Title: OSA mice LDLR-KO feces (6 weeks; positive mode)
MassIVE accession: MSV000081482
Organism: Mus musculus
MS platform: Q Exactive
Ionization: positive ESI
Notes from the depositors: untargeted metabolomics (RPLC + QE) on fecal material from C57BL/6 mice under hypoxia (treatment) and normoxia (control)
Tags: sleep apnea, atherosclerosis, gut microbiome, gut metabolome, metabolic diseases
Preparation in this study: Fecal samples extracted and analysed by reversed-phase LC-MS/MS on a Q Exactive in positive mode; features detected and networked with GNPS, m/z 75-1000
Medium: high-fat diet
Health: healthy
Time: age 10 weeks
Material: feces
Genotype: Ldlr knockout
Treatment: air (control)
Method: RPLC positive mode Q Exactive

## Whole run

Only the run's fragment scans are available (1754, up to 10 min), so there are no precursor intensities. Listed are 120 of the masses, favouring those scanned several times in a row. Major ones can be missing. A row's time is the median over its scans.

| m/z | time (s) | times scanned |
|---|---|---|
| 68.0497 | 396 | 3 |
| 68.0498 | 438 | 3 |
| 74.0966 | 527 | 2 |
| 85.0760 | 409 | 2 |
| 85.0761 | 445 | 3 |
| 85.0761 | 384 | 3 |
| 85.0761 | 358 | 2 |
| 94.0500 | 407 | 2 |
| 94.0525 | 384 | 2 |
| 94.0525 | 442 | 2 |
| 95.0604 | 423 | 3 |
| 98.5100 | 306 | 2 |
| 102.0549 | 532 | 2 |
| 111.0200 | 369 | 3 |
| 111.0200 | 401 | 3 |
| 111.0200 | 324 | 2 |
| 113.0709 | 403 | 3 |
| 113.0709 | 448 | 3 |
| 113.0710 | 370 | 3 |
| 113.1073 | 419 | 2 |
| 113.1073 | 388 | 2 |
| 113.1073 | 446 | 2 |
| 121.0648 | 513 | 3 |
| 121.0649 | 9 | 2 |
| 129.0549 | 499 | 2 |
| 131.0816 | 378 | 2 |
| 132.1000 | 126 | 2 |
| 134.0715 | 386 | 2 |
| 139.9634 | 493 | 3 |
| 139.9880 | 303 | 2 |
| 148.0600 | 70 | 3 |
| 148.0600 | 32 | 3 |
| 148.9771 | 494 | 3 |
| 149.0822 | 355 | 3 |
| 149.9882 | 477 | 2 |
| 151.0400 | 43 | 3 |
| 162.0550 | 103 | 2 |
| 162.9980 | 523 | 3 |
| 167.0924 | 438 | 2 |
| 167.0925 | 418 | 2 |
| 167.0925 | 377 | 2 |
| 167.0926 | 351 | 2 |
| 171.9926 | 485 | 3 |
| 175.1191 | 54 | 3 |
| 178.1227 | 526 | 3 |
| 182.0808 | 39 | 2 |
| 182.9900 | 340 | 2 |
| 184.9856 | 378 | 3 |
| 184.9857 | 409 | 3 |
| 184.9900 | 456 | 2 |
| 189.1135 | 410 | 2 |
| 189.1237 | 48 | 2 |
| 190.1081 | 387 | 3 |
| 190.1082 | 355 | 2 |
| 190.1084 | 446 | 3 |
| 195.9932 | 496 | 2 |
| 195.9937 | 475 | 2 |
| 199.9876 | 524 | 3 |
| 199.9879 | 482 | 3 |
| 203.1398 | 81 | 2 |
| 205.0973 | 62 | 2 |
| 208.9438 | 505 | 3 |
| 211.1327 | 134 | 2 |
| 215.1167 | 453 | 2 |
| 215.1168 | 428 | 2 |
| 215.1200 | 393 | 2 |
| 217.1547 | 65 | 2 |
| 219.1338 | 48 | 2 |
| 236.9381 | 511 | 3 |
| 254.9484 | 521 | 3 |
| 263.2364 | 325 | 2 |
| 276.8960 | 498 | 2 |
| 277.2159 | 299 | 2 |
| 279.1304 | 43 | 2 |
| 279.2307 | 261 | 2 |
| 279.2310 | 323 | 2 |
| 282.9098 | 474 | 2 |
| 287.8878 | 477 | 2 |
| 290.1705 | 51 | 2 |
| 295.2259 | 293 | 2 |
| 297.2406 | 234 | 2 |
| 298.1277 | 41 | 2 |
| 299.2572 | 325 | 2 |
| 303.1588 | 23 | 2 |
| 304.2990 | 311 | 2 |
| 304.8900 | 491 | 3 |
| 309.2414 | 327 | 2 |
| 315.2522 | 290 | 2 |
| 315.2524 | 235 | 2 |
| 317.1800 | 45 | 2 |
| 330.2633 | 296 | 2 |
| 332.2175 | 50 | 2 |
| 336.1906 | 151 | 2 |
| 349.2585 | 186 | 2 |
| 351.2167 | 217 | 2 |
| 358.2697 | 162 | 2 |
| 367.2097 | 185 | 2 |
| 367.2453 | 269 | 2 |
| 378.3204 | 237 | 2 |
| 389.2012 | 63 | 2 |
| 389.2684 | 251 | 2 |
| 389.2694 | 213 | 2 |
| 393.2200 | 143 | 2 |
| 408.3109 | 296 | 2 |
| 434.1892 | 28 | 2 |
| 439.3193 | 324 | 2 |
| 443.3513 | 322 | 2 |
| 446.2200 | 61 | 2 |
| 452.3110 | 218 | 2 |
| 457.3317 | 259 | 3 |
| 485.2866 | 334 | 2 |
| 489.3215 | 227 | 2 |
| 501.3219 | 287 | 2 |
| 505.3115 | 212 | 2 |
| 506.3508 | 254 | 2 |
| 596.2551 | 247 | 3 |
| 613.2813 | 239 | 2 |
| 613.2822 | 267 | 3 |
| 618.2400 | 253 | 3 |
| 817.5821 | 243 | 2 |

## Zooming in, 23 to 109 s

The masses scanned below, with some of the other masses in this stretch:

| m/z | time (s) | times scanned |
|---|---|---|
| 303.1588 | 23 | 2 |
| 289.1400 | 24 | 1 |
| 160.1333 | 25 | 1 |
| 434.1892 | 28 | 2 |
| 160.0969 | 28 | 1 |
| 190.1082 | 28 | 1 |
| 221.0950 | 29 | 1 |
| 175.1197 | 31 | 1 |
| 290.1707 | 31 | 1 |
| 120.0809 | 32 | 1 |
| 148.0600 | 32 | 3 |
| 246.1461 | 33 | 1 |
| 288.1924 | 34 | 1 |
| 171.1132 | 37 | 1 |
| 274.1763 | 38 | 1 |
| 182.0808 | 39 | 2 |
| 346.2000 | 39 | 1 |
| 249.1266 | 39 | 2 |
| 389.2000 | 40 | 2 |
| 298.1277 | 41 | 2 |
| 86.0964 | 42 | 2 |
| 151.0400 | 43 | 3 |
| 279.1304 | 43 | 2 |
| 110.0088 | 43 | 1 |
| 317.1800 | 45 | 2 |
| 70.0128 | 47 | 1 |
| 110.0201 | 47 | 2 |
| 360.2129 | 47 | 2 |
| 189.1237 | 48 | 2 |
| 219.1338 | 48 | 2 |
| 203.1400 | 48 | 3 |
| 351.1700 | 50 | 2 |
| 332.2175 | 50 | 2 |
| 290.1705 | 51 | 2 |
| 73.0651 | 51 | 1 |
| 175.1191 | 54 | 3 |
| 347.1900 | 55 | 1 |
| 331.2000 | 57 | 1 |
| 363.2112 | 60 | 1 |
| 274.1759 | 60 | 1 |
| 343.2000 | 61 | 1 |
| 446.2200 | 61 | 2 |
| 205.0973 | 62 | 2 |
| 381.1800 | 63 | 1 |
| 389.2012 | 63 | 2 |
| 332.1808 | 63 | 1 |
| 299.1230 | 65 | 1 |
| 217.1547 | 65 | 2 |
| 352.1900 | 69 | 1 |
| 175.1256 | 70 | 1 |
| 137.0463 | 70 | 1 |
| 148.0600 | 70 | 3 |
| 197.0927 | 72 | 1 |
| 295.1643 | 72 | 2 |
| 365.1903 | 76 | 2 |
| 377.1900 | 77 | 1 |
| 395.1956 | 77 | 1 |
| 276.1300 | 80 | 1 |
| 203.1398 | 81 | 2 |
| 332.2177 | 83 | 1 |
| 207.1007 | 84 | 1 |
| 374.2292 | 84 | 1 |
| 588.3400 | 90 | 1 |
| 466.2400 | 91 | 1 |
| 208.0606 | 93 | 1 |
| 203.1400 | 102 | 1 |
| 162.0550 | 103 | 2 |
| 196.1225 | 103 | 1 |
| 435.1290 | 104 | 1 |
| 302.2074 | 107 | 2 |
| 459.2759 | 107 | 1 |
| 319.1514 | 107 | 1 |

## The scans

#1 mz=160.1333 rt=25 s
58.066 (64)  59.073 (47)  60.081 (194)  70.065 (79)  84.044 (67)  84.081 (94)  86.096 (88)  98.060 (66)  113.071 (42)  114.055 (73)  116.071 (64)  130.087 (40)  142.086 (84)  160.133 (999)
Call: Ion formula C8H18NO2+; adduct and structure open. Confidence 1.00.
Peaks:
  m/z 160.133 C8H18NO2+ (precursor)
  m/z 130.087 C6H12NO2+
  m/z 116.071 C5H10NO2+
  m/z 98.060 C5H8NO+
  m/z 86.096 C5H12N+
  m/z 84.081 C5H10N+
  m/z 84.044 C4H6NO+
  m/z 70.065 C4H8N+
  m/z 60.081 C3H10N+
  m/z 58.066 C3H8N+

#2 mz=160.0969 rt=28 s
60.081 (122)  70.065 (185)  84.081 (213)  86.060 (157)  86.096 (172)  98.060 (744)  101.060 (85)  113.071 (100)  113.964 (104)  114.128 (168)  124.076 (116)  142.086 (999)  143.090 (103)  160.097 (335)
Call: C7H14NO3+; most likely C7H13NO3 as [M+H]+. No structure assigned. Confidence 0.96. Likely class: Pyrrolidines.
Ranked candidates for C7H13NO3 [M+H]+:
  19% 1-(2,3-dihydroxypropyl)pyrrolidin-2-one, O=C1CCCN1CC(O)CO (in silico)
  81% not listed
Peaks:
  m/z 160.097 C7H14NO3+ (precursor)
  m/z 142.086 C7H12NO2+
  m/z 124.076 C7H10NO+
  m/z 101.060 C5H9O2+
  m/z 98.060 C5H8NO+
  m/z 86.096 C5H12N+
  m/z 86.060 C4H8NO+
  m/z 84.081 C5H10N+
  m/z 70.065 C4H8N+
  m/z 60.081 C3H10N+

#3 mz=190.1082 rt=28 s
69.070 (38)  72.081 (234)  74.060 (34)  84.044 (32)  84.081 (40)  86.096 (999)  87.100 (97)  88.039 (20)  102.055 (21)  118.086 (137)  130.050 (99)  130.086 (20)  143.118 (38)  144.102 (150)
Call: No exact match. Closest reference: Gly-Ile, CCC(C)C(NC(=O)CN)C(=O)O ([M+H]+ 189.1234), shifted by +0.9840 (+O -HN). That gives C8H15NO4 ([M+H]+). Reads as NH replaced by O (such as amide to acid). Treat the relationship as a lead only.
Peaks:
  m/z 144.102 C7H14NO2+
  m/z 130.086 C6H12NO2+
  m/z 130.050 C5H8NO3+
  m/z 118.086 C5H12NO2+
  m/z 102.055 C4H8NO2+
  m/z 88.039 C3H6NO2+
  m/z 86.096 C5H12N+
  m/z 84.081 C5H10N+
  m/z 84.044 C4H6NO+
  m/z 74.060 C3H8NO+
  m/z 72.081 C4H10N+
  m/z 69.070 C5H9+

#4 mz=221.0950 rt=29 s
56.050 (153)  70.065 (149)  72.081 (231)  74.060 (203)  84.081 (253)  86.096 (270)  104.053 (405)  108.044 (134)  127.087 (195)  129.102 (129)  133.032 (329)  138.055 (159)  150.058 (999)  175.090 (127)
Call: C8H17N2O3S+; most likely C8H16N2O3S as [M+H]+. No structure assigned. Confidence 1.00. Likely class: Carboxylic acids and derivatives.
Peaks:
  m/z 175.090 C7H15N2OS+
  m/z 150.058 C5H12NO2S+
  m/z 138.055 C7H8NO2+
  m/z 133.032 C5H9O2S+
  m/z 129.102 C6H13N2O+
  m/z 127.087 C6H11N2O+
  m/z 108.044 C6H6NO+
  m/z 104.053 C4H10NS+
  m/z 86.096 C5H12N+
  m/z 84.081 C5H10N+
  m/z 74.060 C3H8NO+
  m/z 72.081 C4H10N+
  m/z 70.065 C4H8N+
  m/z 56.050 C3H6N+

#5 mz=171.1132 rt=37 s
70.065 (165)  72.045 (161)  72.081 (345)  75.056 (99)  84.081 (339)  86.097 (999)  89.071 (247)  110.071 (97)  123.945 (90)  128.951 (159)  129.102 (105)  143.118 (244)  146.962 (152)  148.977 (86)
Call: Ion formula C8H15N2O2+; adduct and structure open. Confidence 1.00.
Ranked candidates:
  12% Gly-Ile, CCC(C)C(NC(=O)CN)C(=O)O as [M+H-H2O]+
  8% 3-(2-methylpropyl)piperazine-2,5-dione, CC(C)CC1NC(=O)CNC1=O as [M+H]+
  4% 2-methyl-5-propan-2-yl-2,5-dihydropyrazine-3,6-diol, CC1N=C(O)C(C(C)C)N=C1O as [M+H]+
  4% CCC(C)C1NC(=O)CNC1=O as [M+H]+
  72% not listed
Peaks:
  m/z 143.118 C7H15N2O+
  m/z 129.102 C6H13N2O+
  m/z 89.071 C3H9N2O+
  m/z 86.097 C5H12N+
  m/z 84.081 C5H10N+
  m/z 75.056 C2H7N2O+
  m/z 72.081 C4H10N+
  m/z 72.045 C3H6NO+
  m/z 70.065 C4H8N+

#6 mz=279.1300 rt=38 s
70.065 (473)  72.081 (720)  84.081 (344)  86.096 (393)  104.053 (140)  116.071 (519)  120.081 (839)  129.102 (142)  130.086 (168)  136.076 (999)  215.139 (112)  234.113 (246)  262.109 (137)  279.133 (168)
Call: Ion formula C12H20N2NaO4+; adduct and structure open. This ion alone may not settle the call. Confidence 0.95.
Peaks:
  m/z 279.133 C12H20N2NaO4+ (precursor)
  m/z 215.139 C10H19N2O3+
  m/z 136.076 C8H10NO+
  m/z 130.086 C6H12NO2+
  m/z 129.102 C6H13N2O+
  m/z 120.081 C8H10N+
  m/z 116.071 C5H10NO2+
  m/z 86.096 C5H12N+
  m/z 84.081 C5H10N+
  m/z 72.081 C4H10N+
  m/z 70.065 C4H8N+

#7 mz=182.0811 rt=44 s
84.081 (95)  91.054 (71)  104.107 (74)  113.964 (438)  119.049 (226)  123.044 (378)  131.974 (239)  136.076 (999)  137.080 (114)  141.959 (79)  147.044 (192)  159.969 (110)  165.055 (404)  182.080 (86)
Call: Best structure, with high confidence: Tyrosine, NC(Cc1ccc(O)cc1)C(=O)O (C9H11NO3, [M+H]+). Confidence 0.92. Likely class: Carboxylic acids and derivatives.
Ranked candidates for C9H11NO3 [M+H]+:
  92% Tyrosine, NC(Cc1ccc(O)cc1)C(=O)O
  8% not listed
Peaks:
  m/z 182.080 C9H12NO3+ (precursor)
  m/z 165.055 C9H9O3+
  m/z 147.044 C9H7O2+
  m/z 136.076 C8H10NO+ tyrosine immonium
  m/z 123.044 C7H7O2+
  m/z 119.049 C8H7O+
  m/z 91.054 C7H7+ benzyl/tropylium
  m/z 84.081 C5H10N+

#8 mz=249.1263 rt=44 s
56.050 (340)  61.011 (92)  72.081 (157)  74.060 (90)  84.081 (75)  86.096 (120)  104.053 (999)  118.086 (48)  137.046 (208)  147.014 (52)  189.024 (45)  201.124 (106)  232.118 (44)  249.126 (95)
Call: [M+H]+ of met-val (C10H20N2O3S); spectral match. CSCCC(N)C(=O)NC(C(=O)O)C(C)C. (Organic acids and derivatives > Carboxylic acids and derivatives).
Peaks:
  m/z 249.126 C10H21N2O3S+ (precursor)
  m/z 201.124 C9H17N2O3+
  m/z 118.086 C5H12NO2+ (*NC(C(=O)O)C(C)C)
  m/z 104.053 C4H10NS+ (*C(N)CCSC)
  m/z 86.096 C5H12N+
  m/z 84.081 C5H10N+
  m/z 74.060 C3H8NO+
  m/z 72.081 C4H10N+ valine immonium
  m/z 61.011 C2H5S+
  m/z 56.050 C3H6N+

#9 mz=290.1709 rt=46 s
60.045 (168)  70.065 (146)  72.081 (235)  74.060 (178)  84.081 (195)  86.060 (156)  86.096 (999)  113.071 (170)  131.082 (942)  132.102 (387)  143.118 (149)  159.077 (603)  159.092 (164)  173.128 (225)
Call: C12H24N3O5+; most likely C12H23N3O5 as [M+H]+. No structure assigned. Confidence 0.95.
Ranked candidates for C12H23N3O5 [M+H]+:
  14% Gly-Thr-Leu, CC(C)CC(NC(=O)C(NC(=O)CN)C(C)O)C(=O)O
  3% Gly-Thr-Ile, CCC(C)C(NC(=O)C(NC(=O)CN)C(C)O)C(=O)O
  83% not listed
Peaks:
  m/z 173.128 C8H17N2O2+
  m/z 159.092 C10H11N2+
  m/z 159.077 C6H11N2O3+
  m/z 143.118 C7H15N2O+
  m/z 132.102 C6H14NO2+
  m/z 131.082 C5H11N2O2+
  m/z 113.071 C5H9N2O+
  m/z 86.096 C5H12N+
  m/z 86.060 C4H8NO+
  m/z 84.081 C5H10N+
  m/z 74.060 C3H8NO+
  m/z 72.081 C4H10N+
  m/z 70.065 C4H8N+
  m/z 60.045 C2H6NO+

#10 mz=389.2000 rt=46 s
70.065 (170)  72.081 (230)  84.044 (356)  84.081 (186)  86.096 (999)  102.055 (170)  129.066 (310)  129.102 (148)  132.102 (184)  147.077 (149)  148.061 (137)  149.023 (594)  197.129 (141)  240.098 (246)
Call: C16H29N4O7+; most likely C16H28N4O7 as [M+H]+. No structure assigned. Confidence 0.94.
Peaks:
  m/z 240.098 C10H14N3O4+
  m/z 197.129 C10H17N2O2+
  m/z 149.023 C8H5O3+
  m/z 148.061 C5H10NO4+
  m/z 147.077 C5H11N2O3+
  m/z 132.102 C6H14NO2+
  m/z 129.102 C6H13N2O+
  m/z 129.066 C5H9N2O2+
  m/z 102.055 C4H8NO2+
  m/z 86.096 C5H12N+
  m/z 84.081 C5H10N+
  m/z 84.044 C4H6NO+
  m/z 72.081 C4H10N+
  m/z 70.065 C4H8N+

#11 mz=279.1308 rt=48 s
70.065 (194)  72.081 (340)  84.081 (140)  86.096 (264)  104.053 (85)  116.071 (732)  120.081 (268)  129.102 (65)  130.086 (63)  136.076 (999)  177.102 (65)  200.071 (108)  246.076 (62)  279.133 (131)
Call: [M+H]+ of C14H18N2O4: tyrosyl-proline, NC(Cc1ccc(O)cc1)C(=O)N1CCCC1C(=O)O, or an isomer much like it. Confidence 0.92. Likely class: Carboxylic acids and derivatives.
Peaks:
  m/z 279.133 C14H19N2O4+ (precursor)
  m/z 200.071 C12H10NO2+
  m/z 177.102 C10H13N2O+
  m/z 136.076 C8H10NO+
  m/z 130.086 C6H12NO2+
  m/z 129.102 C6H13N2O+
  m/z 120.081 C8H10N+
  m/z 116.071 C5H10NO2+
  m/z 86.096 C5H12N+
  m/z 84.081 C5H10N+
  m/z 72.081 C4H10N+
  m/z 70.065 C4H8N+

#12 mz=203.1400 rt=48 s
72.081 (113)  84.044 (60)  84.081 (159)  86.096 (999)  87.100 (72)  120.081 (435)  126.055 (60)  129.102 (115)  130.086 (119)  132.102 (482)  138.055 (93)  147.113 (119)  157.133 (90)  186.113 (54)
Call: C9H19N2O3+; most likely C9H18N2O3 as [M+H]+. No structure assigned. Confidence 0.96.
Ranked candidates for C9H18N2O3 [M+H]+:
  13% Ala-Ile, CCC(C)C(NC(=O)C(C)N)C(=O)O
  4% Ala-Leu, CC(C)CC(NC(=O)C(C)N)C(=O)O
  83% not listed
Peaks:
  m/z 186.113 C9H16NO3+
  m/z 157.133 C8H17N2O+
  m/z 147.113 C6H15N2O2+
  m/z 132.102 C6H14NO2+
  m/z 130.086 C6H12NO2+
  m/z 129.102 C6H13N2O+
  m/z 126.055 C6H8NO2+
  m/z 120.081 C8H10N+
  m/z 86.096 C5H12N+
  m/z 84.081 C5H10N+
  m/z 84.044 C4H6NO+
  m/z 72.081 C4H10N+

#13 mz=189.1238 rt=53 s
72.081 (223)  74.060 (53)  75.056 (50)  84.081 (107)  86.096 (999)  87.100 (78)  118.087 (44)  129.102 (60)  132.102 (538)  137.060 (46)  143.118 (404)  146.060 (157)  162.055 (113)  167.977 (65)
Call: Ion formula C8H17N2O3+; adduct and structure open. Confidence 1.00. Likely class: Carboxylic acids and derivatives. May be an in-source fragment.
Peaks:
  m/z 143.118 C7H15N2O+
  m/z 132.102 C6H14NO2+
  m/z 129.102 C6H13N2O+
  m/z 118.087 C5H12NO2+
  m/z 86.096 C5H12N+
  m/z 84.081 C5H10N+
  m/z 75.056 C2H7N2O+
  m/z 74.060 C3H8NO+
  m/z 72.081 C4H10N+

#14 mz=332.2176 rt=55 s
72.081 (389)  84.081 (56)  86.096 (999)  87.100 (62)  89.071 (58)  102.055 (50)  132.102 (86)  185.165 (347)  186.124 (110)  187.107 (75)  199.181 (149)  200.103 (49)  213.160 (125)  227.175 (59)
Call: C15H30N3O5+; most likely C15H29N3O5 as [M+H]+. No structure assigned. Confidence 0.97.
Ranked candidates for C15H29N3O5 [M+H]+:
  9% Leu-Val-Thr, CC(C)CC(N)C(=O)NC(C(=O)NC(C(=O)O)C(C)O)C(C)C
  3% Ile-Val-Thr, CCC(C)C(N)C(=O)NC(C(=O)NC(C(=O)O)C(C)O)C(C)C
  88% not listed
Peaks:
  m/z 227.175 C12H23N2O2+
  m/z 213.160 C11H21N2O2+
  m/z 200.103 C8H14N3O3+
  m/z 199.181 C11H23N2O+
  m/z 187.107 C8H15N2O3+
  m/z 186.124 C8H16N3O2+
  m/z 185.165 C10H21N2O+
  m/z 132.102 C6H14NO2+
  m/z 102.055 C4H8NO2+
  m/z 89.071 C3H9N2O+
  m/z 86.096 C5H12N+
  m/z 84.081 C5H10N+
  m/z 72.081 C4H10N+

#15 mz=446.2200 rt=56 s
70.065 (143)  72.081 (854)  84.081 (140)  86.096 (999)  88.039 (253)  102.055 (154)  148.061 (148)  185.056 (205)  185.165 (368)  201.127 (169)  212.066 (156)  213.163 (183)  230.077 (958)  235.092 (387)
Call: C18H32N5O8+; most likely C18H31N5O8 as [M+H]+. No structure assigned. Confidence 0.96.
Peaks:
  m/z 235.092 C8H15N2O6+
  m/z 230.077 C8H12N3O5+
  m/z 212.066 C8H10N3O4+
  m/z 201.127 C14H17O+
  m/z 185.165 C10H21N2O+
  m/z 185.056 C7H9N2O4+
  m/z 102.055 C4H8NO2+
  m/z 88.039 C3H6NO2+
  m/z 86.096 C5H12N+
  m/z 84.081 C5H10N+
  m/z 72.081 C4H10N+
  m/z 70.065 C4H8N+

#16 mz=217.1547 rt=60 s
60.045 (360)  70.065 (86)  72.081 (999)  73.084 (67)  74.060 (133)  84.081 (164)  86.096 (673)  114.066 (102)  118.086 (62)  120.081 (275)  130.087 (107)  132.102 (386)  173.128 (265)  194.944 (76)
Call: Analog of Ser-Ile (CCC(C)C(NC(=O)C(N)CO)C(=O)O); mass difference -1.9793, +CH2 -O. So [M+H]+ of C10H20N2O3. The formula is firmer than the structure.
Peaks:
  m/z 173.128 C8H17N2O2+
  m/z 132.102 C6H14NO2+
  m/z 130.087 C6H12NO2+
  m/z 118.086 C5H12NO2+
  m/z 86.096 C5H12N+
  m/z 84.081 C5H10N+
  m/z 74.060 C3H8NO+
  m/z 72.081 C4H10N+
  m/z 70.065 C4H8N+
  m/z 60.045 C2H6NO+

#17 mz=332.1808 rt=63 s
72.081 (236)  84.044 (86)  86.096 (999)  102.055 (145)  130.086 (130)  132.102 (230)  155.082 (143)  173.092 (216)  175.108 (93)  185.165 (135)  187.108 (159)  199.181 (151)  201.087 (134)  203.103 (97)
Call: C14H26N3O6+; most likely C14H25N3O6 as [M+H]+. No structure assigned. Confidence 0.98.
Peaks:
  m/z 203.103 C8H15N2O4+
  m/z 201.087 C8H13N2O4+
  m/z 199.181 C11H23N2O+
  m/z 187.108 C8H15N2O3+
  m/z 185.165 C10H21N2O+
  m/z 175.108 C7H15N2O3+
  m/z 173.092 C7H13N2O3+
  m/z 155.082 C7H11N2O2+
  m/z 132.102 C6H14NO2+
  m/z 130.086 C6H12NO2+
  m/z 102.055 C4H8NO2+
  m/z 86.096 C5H12N+
  m/z 84.044 C4H6NO+
  m/z 72.081 C4H10N+

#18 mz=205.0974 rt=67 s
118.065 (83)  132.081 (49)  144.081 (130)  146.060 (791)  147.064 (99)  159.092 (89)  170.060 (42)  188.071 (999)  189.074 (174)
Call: [M+H]+ of Tryptophan (C11H12N2O2); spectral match. NC(Cc1c[nH]c2ccccc12)C(=O)O Could also be O=C(O)CNCc1c[nH]c2ccccc12.
Peaks:
  m/z 188.071 C11H10NO2+
  m/z 170.060 C11H8NO+
  m/z 159.092 C10H11N2+
  m/z 146.060 C9H8NO+
  m/z 144.081 C10H10N+
  m/z 132.081 C9H10N+
  m/z 118.065 C8H8N+

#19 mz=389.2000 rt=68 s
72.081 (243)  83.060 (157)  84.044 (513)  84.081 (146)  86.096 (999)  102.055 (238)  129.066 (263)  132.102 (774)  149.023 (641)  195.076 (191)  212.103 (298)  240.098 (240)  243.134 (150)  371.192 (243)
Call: C16H29N4O7+; most likely C16H28N4O7 as [M+H]+. No structure assigned. Confidence 0.99.
Ranked candidates for C16H28N4O7 [M+H]+:
  18% Glu-Gln-Leu, CC(C)CC(NC(=O)C(CCC(N)=O)NC(=O)C(N)CCC(=O)O)C(=O)O
  6% Gln-Glu-Leu, CC(C)CC(NC(=O)C(CCC(=O)O)NC(=O)C(N)CCC(N)=O)C(=O)O
  4% Glu-Gln-Ile, CCC(C)C(NC(=O)C(CCC(N)=O)NC(=O)C(N)CCC(=O)O)C(=O)O
  72% not listed
Peaks:
  m/z 371.192 C16H27N4O6+
  m/z 243.134 C11H19N2O4+
  m/z 240.098 C10H14N3O4+
  m/z 212.103 C9H14N3O3+
  m/z 195.076 C9H11N2O3+
  m/z 149.023 C8H5O3+
  m/z 132.102 C6H14NO2+
  m/z 129.066 C5H9N2O2+
  m/z 102.055 C4H8NO2+
  m/z 86.096 C5H12N+
  m/z 84.081 C5H10N+
  m/z 84.044 C4H6NO+
  m/z 83.060 C4H7N2+
  m/z 72.081 C4H10N+

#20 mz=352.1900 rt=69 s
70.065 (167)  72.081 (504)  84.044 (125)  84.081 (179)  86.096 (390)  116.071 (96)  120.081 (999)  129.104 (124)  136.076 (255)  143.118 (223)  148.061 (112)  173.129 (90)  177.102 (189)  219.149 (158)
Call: Fragments with one fitting formula: 120.081 C8H10N+, 116.071 C5H10NO2+, 86.096 C5H12N+, 84.081 C5H10N+, 84.044 C4H6NO+, 72.081 C4H10N+, 70.065 C4H8N+. Ranked ion formulas (unconfirmed): C14H30N3O5S+ 0.08.

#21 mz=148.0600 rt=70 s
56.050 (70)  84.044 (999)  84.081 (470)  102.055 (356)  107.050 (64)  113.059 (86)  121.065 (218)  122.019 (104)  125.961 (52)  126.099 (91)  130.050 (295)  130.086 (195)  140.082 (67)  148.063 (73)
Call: Best structure, with high confidence: glutamic acid, NC(CCC(=O)O)C(=O)O (C5H9NO4, [M+H]+). Confidence 0.95. Likely class: Carboxylic acids and derivatives.
Ranked candidates for C5H9NO4 [M+H]+:
  95% glutamic acid, NC(CCC(=O)O)C(=O)O
  5% not listed
Peaks:
  m/z 130.050 C5H8NO3+
  m/z 102.055 C4H8NO2+
  m/z 84.044 C4H6NO+
  m/z 56.050 C3H6N+

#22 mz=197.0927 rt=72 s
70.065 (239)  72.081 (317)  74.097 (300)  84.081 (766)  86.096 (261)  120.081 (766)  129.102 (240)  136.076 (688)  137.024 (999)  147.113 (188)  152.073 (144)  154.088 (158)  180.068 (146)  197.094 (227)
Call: Ion formula probably C9H13N2O3+. Confidence 0.77.
Peaks:
  m/z 197.094 C9H13N2O3+ (precursor)
  m/z 137.024 C7H5O3+
  m/z 136.076 C8H10NO+
  m/z 120.081 C8H10N+
  m/z 84.081 C5H10N+
  m/z 72.081 C4H10N+
  m/z 70.065 C4H8N+

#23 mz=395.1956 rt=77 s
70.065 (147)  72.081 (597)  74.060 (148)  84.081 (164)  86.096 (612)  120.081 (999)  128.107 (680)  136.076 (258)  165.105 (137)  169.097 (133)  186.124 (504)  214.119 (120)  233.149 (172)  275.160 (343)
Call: Ion formula probably C18H27N4O6+. A better scan would help confirm this. Confidence 0.70.
Peaks:
  m/z 275.160 C12H23N2O5+
  m/z 233.149 C10H21N2O4+
  m/z 214.119 C9H16N3O3+
  m/z 186.124 C8H16N3O2+
  m/z 169.097 C8H13N2O2+
  m/z 136.076 C8H10NO+
  m/z 128.107 C7H14NO+
  m/z 120.081 C8H10N+
  m/z 86.096 C5H12N+
  m/z 84.081 C5H10N+
  m/z 74.060 C3H8NO+
  m/z 72.081 C4H10N+
  m/z 70.065 C4H8N+

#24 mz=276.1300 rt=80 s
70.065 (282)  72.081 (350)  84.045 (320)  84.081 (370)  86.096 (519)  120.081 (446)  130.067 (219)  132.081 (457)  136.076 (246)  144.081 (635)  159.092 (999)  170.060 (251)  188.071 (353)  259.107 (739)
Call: Fragments with one fitting formula: 132.081 C9H10N+, 120.081 C8H10N+, 86.096 C5H12N+, 84.081 C5H10N+, 84.045 C4H6NO+, 72.081 C4H10N+, 70.065 C4H8N+. Ranked ion formulas (unconfirmed): C12H19N3NaO3+ 0.11.

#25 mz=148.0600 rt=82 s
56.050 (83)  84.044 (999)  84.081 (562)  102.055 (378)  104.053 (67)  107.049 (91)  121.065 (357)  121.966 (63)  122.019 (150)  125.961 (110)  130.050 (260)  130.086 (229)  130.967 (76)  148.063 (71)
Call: Best structure, with high confidence: glutamic acid, NC(CCC(=O)O)C(=O)O (C5H9NO4, [M+H]+). Confidence 0.94.
Ranked candidates for C5H9NO4 [M+H]+:
  94% glutamic acid, NC(CCC(=O)O)C(=O)O
  6% not listed
Peaks:
  m/z 130.050 C5H8NO3+
  m/z 102.055 C4H8NO2+
  m/z 84.044 C4H6NO+
  m/z 56.050 C3H6N+

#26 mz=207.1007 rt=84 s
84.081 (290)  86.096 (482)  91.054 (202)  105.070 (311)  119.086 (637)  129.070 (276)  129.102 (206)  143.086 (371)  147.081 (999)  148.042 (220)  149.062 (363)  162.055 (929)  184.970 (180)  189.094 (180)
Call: Neutral losses: C2H4O2 to 147.081, CH2O2 + H2O to 143.086. Fragments with one fitting formula: 143.086 C11H11+, 129.070 C10H9+, 119.086 C9H11+, 105.070 C8H9+, 91.054 C7H7+, 86.096 C5H12N+, 84.081 C5H10N+.

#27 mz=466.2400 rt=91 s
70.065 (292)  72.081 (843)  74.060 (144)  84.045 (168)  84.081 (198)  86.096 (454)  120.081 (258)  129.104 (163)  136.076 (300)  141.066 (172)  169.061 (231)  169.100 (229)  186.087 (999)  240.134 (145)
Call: Fragments with one fitting formula: 120.081 C8H10N+, 86.096 C5H12N+, 84.081 C5H10N+, 84.045 C4H6NO+, 74.060 C3H8NO+, 72.081 C4H10N+, 70.065 C4H8N+.

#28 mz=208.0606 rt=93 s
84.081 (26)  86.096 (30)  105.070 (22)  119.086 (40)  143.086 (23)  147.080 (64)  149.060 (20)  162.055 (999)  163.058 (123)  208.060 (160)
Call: C10H10NO4+; most likely C10H9NO4 as [M+H]+. No structure assigned. Confidence 0.89.
Peaks:
  m/z 208.060 C10H10NO4+ (precursor)
  m/z 162.055 C9H8NO2+

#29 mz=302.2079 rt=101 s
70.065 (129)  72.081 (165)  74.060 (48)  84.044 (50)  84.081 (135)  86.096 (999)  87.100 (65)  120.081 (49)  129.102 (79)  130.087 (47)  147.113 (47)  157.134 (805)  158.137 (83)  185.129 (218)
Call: C14H28N3O4+; most likely C14H27N3O4 as [M+H]+. No structure assigned. Confidence 1.00.
Ranked candidates for C14H27N3O4 [M+H]+:
  11% Ala-Ile-Val, CCC(C)C(NC(=O)C(C)N)C(=O)NC(C(=O)O)C(C)C
  5% Ala-Leu-Val, CC(C)CC(NC(=O)C(C)N)C(=O)NC(C(=O)O)C(C)C
  84% not listed
Peaks:
  m/z 185.129 C9H17N2O2+
  m/z 157.134 C8H17N2O+
  m/z 147.113 C6H15N2O2+
  m/z 130.087 C6H12NO2+
  m/z 129.102 C6H13N2O+
  m/z 120.081 C8H10N+
  m/z 86.096 C5H12N+
  m/z 84.081 C5H10N+
  m/z 84.044 C4H6NO+
  m/z 74.060 C3H8NO+
  m/z 72.081 C4H10N+
  m/z 70.065 C4H8N+

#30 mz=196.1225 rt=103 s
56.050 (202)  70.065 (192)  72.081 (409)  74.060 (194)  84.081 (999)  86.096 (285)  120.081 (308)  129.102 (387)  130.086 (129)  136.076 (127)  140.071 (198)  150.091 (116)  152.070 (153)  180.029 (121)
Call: Fragments with one fitting formula: 120.081 C8H10N+, 86.096 C5H12N+, 74.060 C3H8NO+, 72.081 C4H10N+.

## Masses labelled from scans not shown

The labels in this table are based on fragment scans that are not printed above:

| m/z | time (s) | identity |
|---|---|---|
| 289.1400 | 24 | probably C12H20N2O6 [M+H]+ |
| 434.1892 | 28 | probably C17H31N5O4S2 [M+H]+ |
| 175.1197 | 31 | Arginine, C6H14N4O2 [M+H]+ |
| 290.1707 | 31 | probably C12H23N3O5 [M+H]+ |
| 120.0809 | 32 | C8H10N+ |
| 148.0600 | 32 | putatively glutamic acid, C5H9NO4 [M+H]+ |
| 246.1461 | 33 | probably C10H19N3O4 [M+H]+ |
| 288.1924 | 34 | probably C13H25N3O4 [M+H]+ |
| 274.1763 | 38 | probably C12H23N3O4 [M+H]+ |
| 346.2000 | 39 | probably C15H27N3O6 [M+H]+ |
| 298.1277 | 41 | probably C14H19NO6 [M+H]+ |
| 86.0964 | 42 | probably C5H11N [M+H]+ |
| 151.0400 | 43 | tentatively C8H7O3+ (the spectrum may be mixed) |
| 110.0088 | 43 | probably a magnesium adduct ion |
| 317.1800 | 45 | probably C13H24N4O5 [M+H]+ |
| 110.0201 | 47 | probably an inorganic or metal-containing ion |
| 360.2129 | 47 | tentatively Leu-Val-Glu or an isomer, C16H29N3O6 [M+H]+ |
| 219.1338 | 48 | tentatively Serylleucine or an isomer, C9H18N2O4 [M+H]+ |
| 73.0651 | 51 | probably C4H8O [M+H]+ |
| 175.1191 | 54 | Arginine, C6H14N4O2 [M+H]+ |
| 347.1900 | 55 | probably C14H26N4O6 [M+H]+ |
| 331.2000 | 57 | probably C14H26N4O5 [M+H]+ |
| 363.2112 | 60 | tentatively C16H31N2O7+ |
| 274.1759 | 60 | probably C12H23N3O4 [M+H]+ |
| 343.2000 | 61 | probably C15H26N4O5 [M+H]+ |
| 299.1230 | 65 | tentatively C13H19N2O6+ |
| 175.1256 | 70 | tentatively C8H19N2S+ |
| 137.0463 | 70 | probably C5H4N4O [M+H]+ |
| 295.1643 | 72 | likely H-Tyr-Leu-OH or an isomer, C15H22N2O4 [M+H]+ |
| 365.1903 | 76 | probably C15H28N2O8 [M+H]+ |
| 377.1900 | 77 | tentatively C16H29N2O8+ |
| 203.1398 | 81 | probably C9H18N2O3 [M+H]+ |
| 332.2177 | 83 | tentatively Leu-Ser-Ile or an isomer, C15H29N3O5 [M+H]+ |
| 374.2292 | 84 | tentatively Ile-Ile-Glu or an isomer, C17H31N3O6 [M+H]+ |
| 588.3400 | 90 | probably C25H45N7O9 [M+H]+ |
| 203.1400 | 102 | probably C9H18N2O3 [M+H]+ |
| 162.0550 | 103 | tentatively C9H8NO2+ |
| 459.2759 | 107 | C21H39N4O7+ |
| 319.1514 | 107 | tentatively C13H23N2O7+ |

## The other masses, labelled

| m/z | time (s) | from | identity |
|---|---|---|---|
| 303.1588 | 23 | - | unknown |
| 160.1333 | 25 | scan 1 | C8H18NO2+ |
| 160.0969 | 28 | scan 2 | probably C7H13NO3 [M+H]+ |
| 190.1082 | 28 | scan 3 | probably C8H15NO4 [M+H]+ |
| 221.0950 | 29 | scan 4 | probably C8H16N2O3S [M+H]+ |
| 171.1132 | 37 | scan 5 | C8H15N2O2+ |
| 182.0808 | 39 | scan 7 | Tyrosine, C9H11NO3 [M+H]+ |
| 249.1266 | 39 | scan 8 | putatively met-val, C10H20N2O3S [M+H]+ |
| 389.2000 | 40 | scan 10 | probably C16H28N4O7 [M+H]+ |
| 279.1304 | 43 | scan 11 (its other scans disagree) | tyrosyl-proline or an isomer, C14H18N2O4 [M+H]+ |
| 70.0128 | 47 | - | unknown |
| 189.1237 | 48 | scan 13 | C8H17N2O3+ |
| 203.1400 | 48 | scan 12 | probably C9H18N2O3 [M+H]+ |
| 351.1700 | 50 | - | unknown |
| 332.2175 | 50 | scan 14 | probably C15H29N3O5 [M+H]+ |
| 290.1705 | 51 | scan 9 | probably C12H23N3O5 [M+H]+ |
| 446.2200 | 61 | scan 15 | probably C18H31N5O8 [M+H]+ |
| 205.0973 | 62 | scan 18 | putatively Tryptophan or an isomer, C11H12N2O2 [M+H]+ |
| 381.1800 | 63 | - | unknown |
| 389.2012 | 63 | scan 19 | probably C16H28N4O7 [M+H]+ |
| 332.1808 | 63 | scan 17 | probably C14H25N3O6 [M+H]+ |
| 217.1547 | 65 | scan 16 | probably C10H20N2O3 [M+H]+ |
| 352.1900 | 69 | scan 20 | unknown |
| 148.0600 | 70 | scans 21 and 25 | glutamic acid, C5H9NO4 [M+H]+ |
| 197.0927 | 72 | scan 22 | tentatively C9H13N2O3+ |
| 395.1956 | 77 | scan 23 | tentatively C18H27N4O6+ |
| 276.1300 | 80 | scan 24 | unknown |
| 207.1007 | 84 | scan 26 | unknown |
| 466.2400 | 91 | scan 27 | unknown |
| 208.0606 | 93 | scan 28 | probably C10H9NO4 [M+H]+ |
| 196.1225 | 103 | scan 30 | unknown |
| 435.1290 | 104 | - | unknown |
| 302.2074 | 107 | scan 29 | probably C14H27N3O4 [M+H]+ |